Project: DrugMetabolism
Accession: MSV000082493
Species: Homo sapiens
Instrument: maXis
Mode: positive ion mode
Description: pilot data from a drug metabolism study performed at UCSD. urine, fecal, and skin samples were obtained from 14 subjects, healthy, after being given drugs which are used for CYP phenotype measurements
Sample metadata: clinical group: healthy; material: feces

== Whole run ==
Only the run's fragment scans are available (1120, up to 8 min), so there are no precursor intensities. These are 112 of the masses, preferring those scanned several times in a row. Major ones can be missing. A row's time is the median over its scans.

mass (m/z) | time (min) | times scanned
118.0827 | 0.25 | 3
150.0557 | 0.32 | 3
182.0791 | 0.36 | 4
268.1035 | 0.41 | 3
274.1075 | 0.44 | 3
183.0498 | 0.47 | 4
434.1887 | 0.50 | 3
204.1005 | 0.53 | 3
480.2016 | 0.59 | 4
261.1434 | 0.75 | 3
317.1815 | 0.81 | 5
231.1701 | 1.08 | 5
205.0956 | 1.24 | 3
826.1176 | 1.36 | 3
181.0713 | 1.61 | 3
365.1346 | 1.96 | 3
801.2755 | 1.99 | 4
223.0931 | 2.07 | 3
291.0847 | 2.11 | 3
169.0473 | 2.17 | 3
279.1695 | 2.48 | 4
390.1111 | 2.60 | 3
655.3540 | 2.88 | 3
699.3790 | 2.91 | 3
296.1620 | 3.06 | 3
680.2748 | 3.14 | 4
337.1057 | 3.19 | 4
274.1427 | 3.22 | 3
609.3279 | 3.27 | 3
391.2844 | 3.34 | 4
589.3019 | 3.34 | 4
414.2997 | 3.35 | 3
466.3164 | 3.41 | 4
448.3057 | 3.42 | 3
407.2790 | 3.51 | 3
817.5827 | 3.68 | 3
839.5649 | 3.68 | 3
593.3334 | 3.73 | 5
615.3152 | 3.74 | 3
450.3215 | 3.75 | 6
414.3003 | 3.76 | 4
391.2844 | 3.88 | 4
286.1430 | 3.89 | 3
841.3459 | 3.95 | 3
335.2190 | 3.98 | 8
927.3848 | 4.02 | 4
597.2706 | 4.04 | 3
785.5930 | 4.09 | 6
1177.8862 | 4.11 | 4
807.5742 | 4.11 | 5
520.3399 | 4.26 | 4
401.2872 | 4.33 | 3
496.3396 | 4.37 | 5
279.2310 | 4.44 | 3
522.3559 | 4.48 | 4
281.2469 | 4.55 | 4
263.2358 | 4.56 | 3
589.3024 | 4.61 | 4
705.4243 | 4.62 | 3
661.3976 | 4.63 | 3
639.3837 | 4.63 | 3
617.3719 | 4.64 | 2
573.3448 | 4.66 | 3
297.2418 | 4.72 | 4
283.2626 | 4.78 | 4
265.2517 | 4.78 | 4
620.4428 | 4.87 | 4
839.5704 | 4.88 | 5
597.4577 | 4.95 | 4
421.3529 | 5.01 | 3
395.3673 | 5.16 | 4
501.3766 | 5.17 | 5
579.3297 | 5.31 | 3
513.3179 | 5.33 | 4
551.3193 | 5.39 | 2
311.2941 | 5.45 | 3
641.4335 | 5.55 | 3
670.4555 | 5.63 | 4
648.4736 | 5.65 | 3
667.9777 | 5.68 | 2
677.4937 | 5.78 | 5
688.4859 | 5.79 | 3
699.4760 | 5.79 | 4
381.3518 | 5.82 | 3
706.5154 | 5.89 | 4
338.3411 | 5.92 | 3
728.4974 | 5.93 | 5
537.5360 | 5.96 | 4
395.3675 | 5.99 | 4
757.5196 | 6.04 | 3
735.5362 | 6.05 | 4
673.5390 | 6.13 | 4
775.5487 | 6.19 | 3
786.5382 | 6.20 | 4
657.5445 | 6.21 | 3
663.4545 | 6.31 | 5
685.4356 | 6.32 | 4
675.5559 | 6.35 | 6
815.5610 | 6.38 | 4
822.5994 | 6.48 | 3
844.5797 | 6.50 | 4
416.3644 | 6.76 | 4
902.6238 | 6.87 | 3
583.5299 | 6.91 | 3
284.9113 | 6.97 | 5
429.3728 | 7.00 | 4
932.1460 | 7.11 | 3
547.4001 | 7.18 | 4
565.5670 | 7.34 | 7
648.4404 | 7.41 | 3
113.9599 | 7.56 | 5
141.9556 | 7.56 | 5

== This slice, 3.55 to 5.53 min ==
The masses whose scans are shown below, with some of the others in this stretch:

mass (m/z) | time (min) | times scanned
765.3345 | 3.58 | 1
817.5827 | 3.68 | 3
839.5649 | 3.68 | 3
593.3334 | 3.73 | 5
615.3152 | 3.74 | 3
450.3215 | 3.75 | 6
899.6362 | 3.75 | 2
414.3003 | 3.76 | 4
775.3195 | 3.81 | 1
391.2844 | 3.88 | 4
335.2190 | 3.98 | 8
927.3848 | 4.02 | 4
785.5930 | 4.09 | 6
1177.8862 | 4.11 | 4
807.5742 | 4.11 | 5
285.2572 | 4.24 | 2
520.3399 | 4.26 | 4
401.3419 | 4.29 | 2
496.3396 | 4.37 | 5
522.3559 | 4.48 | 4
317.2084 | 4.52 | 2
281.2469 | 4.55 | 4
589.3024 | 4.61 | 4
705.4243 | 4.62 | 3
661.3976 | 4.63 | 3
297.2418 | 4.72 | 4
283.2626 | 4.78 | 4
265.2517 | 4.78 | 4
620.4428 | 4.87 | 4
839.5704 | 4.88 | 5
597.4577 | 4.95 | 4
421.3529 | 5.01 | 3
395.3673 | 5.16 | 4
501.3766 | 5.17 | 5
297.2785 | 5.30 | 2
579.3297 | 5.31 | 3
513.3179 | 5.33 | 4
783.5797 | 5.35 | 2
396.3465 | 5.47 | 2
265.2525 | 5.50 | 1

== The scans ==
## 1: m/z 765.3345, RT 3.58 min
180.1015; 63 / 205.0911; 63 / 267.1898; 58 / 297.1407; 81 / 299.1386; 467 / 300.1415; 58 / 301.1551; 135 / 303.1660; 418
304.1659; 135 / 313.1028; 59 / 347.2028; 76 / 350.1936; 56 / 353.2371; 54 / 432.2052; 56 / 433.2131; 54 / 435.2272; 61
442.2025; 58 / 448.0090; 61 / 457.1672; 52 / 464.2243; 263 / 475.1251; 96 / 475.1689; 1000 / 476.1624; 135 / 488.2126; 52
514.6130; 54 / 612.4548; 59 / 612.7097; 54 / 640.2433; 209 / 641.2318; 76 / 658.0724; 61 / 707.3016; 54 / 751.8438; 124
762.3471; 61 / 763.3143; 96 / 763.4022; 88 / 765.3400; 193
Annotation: Ion C39H49N4O12+, likely [M+H]+ of C39H48N4O12; structure open. Estimated probability 0.71. Likely class: Tetrapyrroles and derivatives. A better scan would help confirm this.

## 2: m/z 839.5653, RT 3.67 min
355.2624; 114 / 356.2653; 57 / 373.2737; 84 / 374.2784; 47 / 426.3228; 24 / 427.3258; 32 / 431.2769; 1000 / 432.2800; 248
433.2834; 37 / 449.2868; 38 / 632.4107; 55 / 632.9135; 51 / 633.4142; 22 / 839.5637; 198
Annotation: Ion formula C48H80NaO10+; adduct and structure open. Estimated probability 1.00. Likely class: Steroids and steroid derivatives.

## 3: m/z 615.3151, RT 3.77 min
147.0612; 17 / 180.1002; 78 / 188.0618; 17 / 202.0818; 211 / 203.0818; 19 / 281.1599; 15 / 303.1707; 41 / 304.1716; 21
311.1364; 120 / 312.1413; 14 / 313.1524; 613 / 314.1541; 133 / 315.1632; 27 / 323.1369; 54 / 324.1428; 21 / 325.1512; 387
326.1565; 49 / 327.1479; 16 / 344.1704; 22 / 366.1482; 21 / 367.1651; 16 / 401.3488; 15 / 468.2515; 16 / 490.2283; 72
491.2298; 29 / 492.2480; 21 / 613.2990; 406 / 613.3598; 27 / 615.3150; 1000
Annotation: Ion C33H44N4NaO6+, likely [M+Na]+ of C33H44N4O6; structure open. Estimated probability 0.92. Likely class: Tetrapyrroles and derivatives.
Structure candidates for C33H44N4O6 [M+Na]+, most likely first:
- CCC1=C(C)C(Cc2[nH]c(Cc3[nH]c(CC4NC(=O)C(CC)=C4C)c(C)c3CCC(=O)O)c(CCC(=O)O)c2C)NC1=O 27%
- Urobilinogen, CCC1=C(C)C(Cc2[nH]c(Cc3[nH]c(CC4NC(=O)C(C)=C4CC)c(C)c3CCC(=O)O)c(CCC(=O)O)c2C)NC1=O 26%
- something else 47%

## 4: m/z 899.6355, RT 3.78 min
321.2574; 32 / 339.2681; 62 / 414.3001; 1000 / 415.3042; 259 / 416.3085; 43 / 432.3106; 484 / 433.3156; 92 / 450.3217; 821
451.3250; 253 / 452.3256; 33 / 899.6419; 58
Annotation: Ion formula C52H87N2O10+; adduct and structure open. Estimated probability 1.00. Likely class: Steroids and steroid derivatives.

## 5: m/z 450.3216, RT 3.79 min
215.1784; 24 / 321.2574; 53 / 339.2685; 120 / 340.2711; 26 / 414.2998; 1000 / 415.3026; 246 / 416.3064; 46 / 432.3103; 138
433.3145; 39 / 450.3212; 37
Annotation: Neutral formula C26H43NO5 ([M+H]+); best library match Glycoursodeoxycholic acid, SMILES CC(CCC(=O)NCC(=O)O)C1CCC2C3C(O)CC4CC(O)CCC4(C)C3CCC12C. Ambiguous: Glycohyodeoxycholic acid (CC(CCC(=O)NCC(=O)O)C1CCC2C3CC(O)C4CC(O)CCC4(C)C3CCC12C) fits too.

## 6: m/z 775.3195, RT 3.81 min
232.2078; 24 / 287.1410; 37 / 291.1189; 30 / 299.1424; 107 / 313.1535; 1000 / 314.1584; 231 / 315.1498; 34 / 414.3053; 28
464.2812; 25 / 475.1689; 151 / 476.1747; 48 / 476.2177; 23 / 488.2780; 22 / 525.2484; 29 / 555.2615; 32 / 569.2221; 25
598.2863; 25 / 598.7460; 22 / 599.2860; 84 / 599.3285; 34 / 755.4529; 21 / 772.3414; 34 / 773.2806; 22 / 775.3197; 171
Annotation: Ion C40H47N4O12+, likely [M+H]+ of C40H46N4O12; structure open. Estimated probability 0.91. Likely class: Tetrapyrroles and derivatives.

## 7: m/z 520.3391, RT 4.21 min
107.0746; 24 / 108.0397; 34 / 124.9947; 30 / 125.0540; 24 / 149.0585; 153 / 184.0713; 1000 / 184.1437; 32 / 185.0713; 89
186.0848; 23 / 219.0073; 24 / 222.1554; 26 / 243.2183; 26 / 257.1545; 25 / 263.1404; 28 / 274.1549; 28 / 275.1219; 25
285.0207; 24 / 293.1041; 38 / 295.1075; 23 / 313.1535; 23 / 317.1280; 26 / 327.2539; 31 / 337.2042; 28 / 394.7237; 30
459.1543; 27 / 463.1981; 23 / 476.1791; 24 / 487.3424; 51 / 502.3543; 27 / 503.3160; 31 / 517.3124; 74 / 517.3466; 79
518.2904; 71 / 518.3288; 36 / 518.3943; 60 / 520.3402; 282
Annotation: Ion formula C26H51NO7P+; adduct and structure open. Estimated probability 0.95. Likely class: Glycerophospholipids.

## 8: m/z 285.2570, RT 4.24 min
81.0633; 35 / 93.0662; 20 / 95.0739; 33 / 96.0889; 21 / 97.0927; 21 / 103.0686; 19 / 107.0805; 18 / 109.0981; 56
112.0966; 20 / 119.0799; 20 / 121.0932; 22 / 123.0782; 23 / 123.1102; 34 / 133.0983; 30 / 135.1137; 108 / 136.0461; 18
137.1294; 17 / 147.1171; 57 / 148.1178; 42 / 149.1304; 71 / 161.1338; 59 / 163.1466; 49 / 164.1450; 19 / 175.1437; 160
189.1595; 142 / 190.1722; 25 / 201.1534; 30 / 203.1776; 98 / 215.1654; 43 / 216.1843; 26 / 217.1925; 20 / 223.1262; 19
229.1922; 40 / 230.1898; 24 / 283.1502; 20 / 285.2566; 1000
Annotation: Neutral losses: C5H8 to 217.1925. Ion formula probably C21H33+. A better scan would help confirm this.

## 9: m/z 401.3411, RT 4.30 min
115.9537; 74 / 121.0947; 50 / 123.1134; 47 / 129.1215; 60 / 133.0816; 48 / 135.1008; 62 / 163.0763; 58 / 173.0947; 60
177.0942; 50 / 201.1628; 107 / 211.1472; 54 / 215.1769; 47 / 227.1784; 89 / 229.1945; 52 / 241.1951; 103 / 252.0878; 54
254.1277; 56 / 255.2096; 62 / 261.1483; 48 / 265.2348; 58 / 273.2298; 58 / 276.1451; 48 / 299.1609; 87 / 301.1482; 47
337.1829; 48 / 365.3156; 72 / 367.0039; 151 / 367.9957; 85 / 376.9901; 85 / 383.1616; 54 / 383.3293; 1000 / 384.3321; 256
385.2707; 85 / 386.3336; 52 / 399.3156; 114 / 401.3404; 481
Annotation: Ion C27H45O2+, likely [M+H]+ of C27H44O2; structure open. Estimated probability 0.94. Likely class: Steroids and steroid derivatives.
Structure candidates for C27H44O2 [M+H]+, most likely first:
- alfacalcidol, C=C1C(=CC=C2CCCC3(C)C2CCC3C(C)CCCC(C)C)CC(O)CC1O 35%
- cholesta-5,7-dien-3beta,4beta-diol, CC(C)CCCC(C)C1CCC2C3=CC=C4C(O)C(O)CCC4(C)C3CCC21C 9%
- cholesta-5,7-dien-3beta,25-diol, CC(CCCC(C)(C)O)C1CCC2C3=CC=C4CC(O)CCC4(C)C3CCC21C 8%
- cholesta-5,7-dien-3beta,24S-diol, CC(C)C(O)CCC(C)C1CCC2C3=CC=C4CC(O)CCC4(C)C3CCC21C 6%
- Colestolone, CC(C)CCCC(C)C1CC(=O)C2=C3CCC4CC(O)CCC4(C)C3CCC21C 5%
- something else 37%

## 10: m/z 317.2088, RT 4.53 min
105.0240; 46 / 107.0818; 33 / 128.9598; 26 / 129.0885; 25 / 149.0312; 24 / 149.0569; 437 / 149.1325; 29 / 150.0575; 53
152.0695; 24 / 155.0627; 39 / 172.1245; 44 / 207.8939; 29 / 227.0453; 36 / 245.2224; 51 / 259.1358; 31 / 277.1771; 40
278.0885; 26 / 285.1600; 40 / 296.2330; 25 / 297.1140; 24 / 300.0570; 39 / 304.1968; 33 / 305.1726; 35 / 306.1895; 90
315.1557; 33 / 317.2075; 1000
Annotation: Ion formula C18H30NaO3+; adduct and structure open. Another ion of the same compound would help confirm this. Estimated probability 0.98.

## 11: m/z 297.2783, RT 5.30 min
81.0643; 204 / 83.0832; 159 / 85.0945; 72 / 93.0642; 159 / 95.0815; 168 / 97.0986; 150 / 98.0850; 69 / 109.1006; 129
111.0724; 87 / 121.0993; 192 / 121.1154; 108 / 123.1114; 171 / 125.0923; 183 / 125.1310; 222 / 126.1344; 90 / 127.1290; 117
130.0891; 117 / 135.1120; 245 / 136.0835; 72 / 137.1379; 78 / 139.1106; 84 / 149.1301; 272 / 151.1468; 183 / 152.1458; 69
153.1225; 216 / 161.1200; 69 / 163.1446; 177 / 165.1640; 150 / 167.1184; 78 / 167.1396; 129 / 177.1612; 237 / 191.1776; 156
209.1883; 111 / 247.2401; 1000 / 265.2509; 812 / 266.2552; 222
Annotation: Neutral losses: CH4O to 265.2509. Probably FA 18:1 methyl ester, C19H36O2, as [M+H]+. Some main peaks are unassigned, so the spectrum may be mixed.

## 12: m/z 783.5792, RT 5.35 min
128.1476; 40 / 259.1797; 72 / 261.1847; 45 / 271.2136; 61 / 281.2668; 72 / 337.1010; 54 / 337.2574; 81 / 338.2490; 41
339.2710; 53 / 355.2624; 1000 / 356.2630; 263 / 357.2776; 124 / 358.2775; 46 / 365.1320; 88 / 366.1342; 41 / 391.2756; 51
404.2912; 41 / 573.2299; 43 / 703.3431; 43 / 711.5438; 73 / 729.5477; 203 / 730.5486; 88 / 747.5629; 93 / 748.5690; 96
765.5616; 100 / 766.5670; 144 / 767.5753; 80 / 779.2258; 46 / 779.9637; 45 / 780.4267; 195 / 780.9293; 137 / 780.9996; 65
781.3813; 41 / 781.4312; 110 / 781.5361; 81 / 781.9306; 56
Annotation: Tentatively CC(CCC(=O)O)C1CCC2C3C(O)CC4CC(OC(=O)CCC(C)C5CCC6C7C(O)CC8CC(O)CCC8(C)C7CC(O)C56C)CCC4(C)C3CCC12C or a related isomer (C48H78O8, [M+H]+). A better scan would help confirm this. Estimated probability 0.50.
Structure candidates for C48H78O8 [M+H]+, most likely first:
- CC(CCC(=O)O)C1CCC2C3C(O)CC4CC(OC(=O)CCC(C)C5CCC6C7C(O)CC8CC(O)CCC8(C)C7CC(O)C56C)CCC4(C)C3CCC12C 31%
- CC(CCC(=O)OC1CCC2(C)C(C1)CC(O)C1C2CC(O)C2(C)C(C(C)CCC(=O)O)CCC12)C1CCC2C3CCC4CC(O)CCC4(C)C3CC(O)C12C 8%
- CC(CCC(=O)OC1CCC2(C)C(C1)CC(O)C1C2CC(O)C2(C)C(C(C)CCC(=O)O)CCC12)C1CCC2C3C(O)CC4CC(O)CCC4(C)C3CCC12C 5%
- something else 56%

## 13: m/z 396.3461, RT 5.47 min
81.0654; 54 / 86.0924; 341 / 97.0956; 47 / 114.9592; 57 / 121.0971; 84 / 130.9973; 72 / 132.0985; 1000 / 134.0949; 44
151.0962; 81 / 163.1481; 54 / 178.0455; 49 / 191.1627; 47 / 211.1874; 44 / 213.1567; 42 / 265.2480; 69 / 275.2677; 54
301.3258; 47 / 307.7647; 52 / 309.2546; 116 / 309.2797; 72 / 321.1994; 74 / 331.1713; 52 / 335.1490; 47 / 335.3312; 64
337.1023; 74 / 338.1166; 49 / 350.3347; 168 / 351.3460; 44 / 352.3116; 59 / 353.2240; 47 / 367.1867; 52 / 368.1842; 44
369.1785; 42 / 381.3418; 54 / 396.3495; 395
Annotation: Ion formula C24H46NO3+; adduct and structure open. A better scan would help confirm this. Some main peaks are unassigned, so the spectrum may be mixed.

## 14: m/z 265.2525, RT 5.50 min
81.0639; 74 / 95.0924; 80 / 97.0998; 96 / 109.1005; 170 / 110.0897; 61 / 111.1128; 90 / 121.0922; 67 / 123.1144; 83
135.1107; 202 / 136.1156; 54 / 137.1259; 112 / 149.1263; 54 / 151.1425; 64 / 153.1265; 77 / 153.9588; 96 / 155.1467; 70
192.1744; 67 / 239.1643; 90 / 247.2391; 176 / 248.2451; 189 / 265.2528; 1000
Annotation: Ion formula C18H33O+; adduct and structure open.

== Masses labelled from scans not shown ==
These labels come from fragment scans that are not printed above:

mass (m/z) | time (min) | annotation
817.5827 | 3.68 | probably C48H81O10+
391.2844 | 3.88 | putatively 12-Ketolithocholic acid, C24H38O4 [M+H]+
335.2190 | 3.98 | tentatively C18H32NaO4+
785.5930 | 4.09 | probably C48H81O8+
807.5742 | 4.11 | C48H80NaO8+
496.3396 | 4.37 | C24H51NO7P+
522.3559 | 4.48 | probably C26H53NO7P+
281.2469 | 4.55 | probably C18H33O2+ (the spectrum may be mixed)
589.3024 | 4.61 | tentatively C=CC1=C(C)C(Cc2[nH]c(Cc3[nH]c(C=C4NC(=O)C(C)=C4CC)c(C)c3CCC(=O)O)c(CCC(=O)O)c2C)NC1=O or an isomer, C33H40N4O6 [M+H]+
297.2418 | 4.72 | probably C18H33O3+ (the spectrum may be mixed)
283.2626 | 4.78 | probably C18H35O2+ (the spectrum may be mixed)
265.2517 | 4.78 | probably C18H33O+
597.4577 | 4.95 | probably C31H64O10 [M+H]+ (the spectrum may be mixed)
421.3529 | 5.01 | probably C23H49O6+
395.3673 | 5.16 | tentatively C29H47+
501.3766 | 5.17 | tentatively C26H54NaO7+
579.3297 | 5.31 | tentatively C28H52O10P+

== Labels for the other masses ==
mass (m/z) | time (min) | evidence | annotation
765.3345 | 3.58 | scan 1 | probably C39H48N4O12 [M+H]+
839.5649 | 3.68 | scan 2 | C48H80NaO10+
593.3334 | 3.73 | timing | probably [M+H]+ of the molecule that gives 615.3152 (C33H44N4O6)
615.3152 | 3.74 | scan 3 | probably C33H44N4O6 [M+Na]+
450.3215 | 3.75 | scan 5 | putatively Glycoursodeoxycholic acid or an isomer, C26H43NO5 [M+H]+
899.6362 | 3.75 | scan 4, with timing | probably [2M+H]+ of the molecule that gives 450.3215 (putatively Glycoursodeoxycholic acid or an isomer)
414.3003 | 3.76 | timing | probably [M+H-2H2O]+ of the molecule that gives 450.3215 (putatively Glycoursodeoxycholic acid or an isomer)
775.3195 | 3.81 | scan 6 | probably C40H46N4O12 [M+H]+
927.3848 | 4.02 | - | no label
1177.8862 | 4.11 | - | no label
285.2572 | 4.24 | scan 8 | tentatively C21H33+
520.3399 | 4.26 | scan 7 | C26H51NO7P+
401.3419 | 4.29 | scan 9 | probably C27H44O2 [M+H]+
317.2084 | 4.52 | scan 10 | probably C18H30NaO3+
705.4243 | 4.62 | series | likely a PEG-type polymer or detergent, one of a series with steps of C2H4O
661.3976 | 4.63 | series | likely a PEG-type polymer or detergent, one of a series with steps of C2H4O
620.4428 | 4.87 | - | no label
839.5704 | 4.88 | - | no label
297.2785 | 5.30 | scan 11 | likely FA 18:1 methyl ester, C19H36O2 [M+H]+ (the spectrum may be mixed)
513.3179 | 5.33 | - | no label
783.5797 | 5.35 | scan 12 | tentatively CC(CCC(=O)O)C1CCC2C3C(O)CC4CC(OC(=O)CCC(C)C5CCC6C7C(O)CC8CC(O)CCC8(C)C7CC(O)C56C)CCC4(C)C3CCC12C or an isomer, C48H78O8 [M+H]+
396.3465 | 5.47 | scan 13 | probably C24H46NO3+ (the spectrum may be mixed)
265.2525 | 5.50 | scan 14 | probably C18H33O+

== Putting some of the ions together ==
- At 3.74 min, 2 masses probably come from one molecule, C33H44N4O6: 615.3152 [M+Na]+ and 593.3334 [M+H]+.
- At 3.75 min, 3 masses probably come from one molecule, putatively Glycoursodeoxycholic acid or an isomer (C26H43NO5): 450.3215 [M+H]+, 414.3003 [M+H-2H2O]+ and 899.6362 [2M+H]+.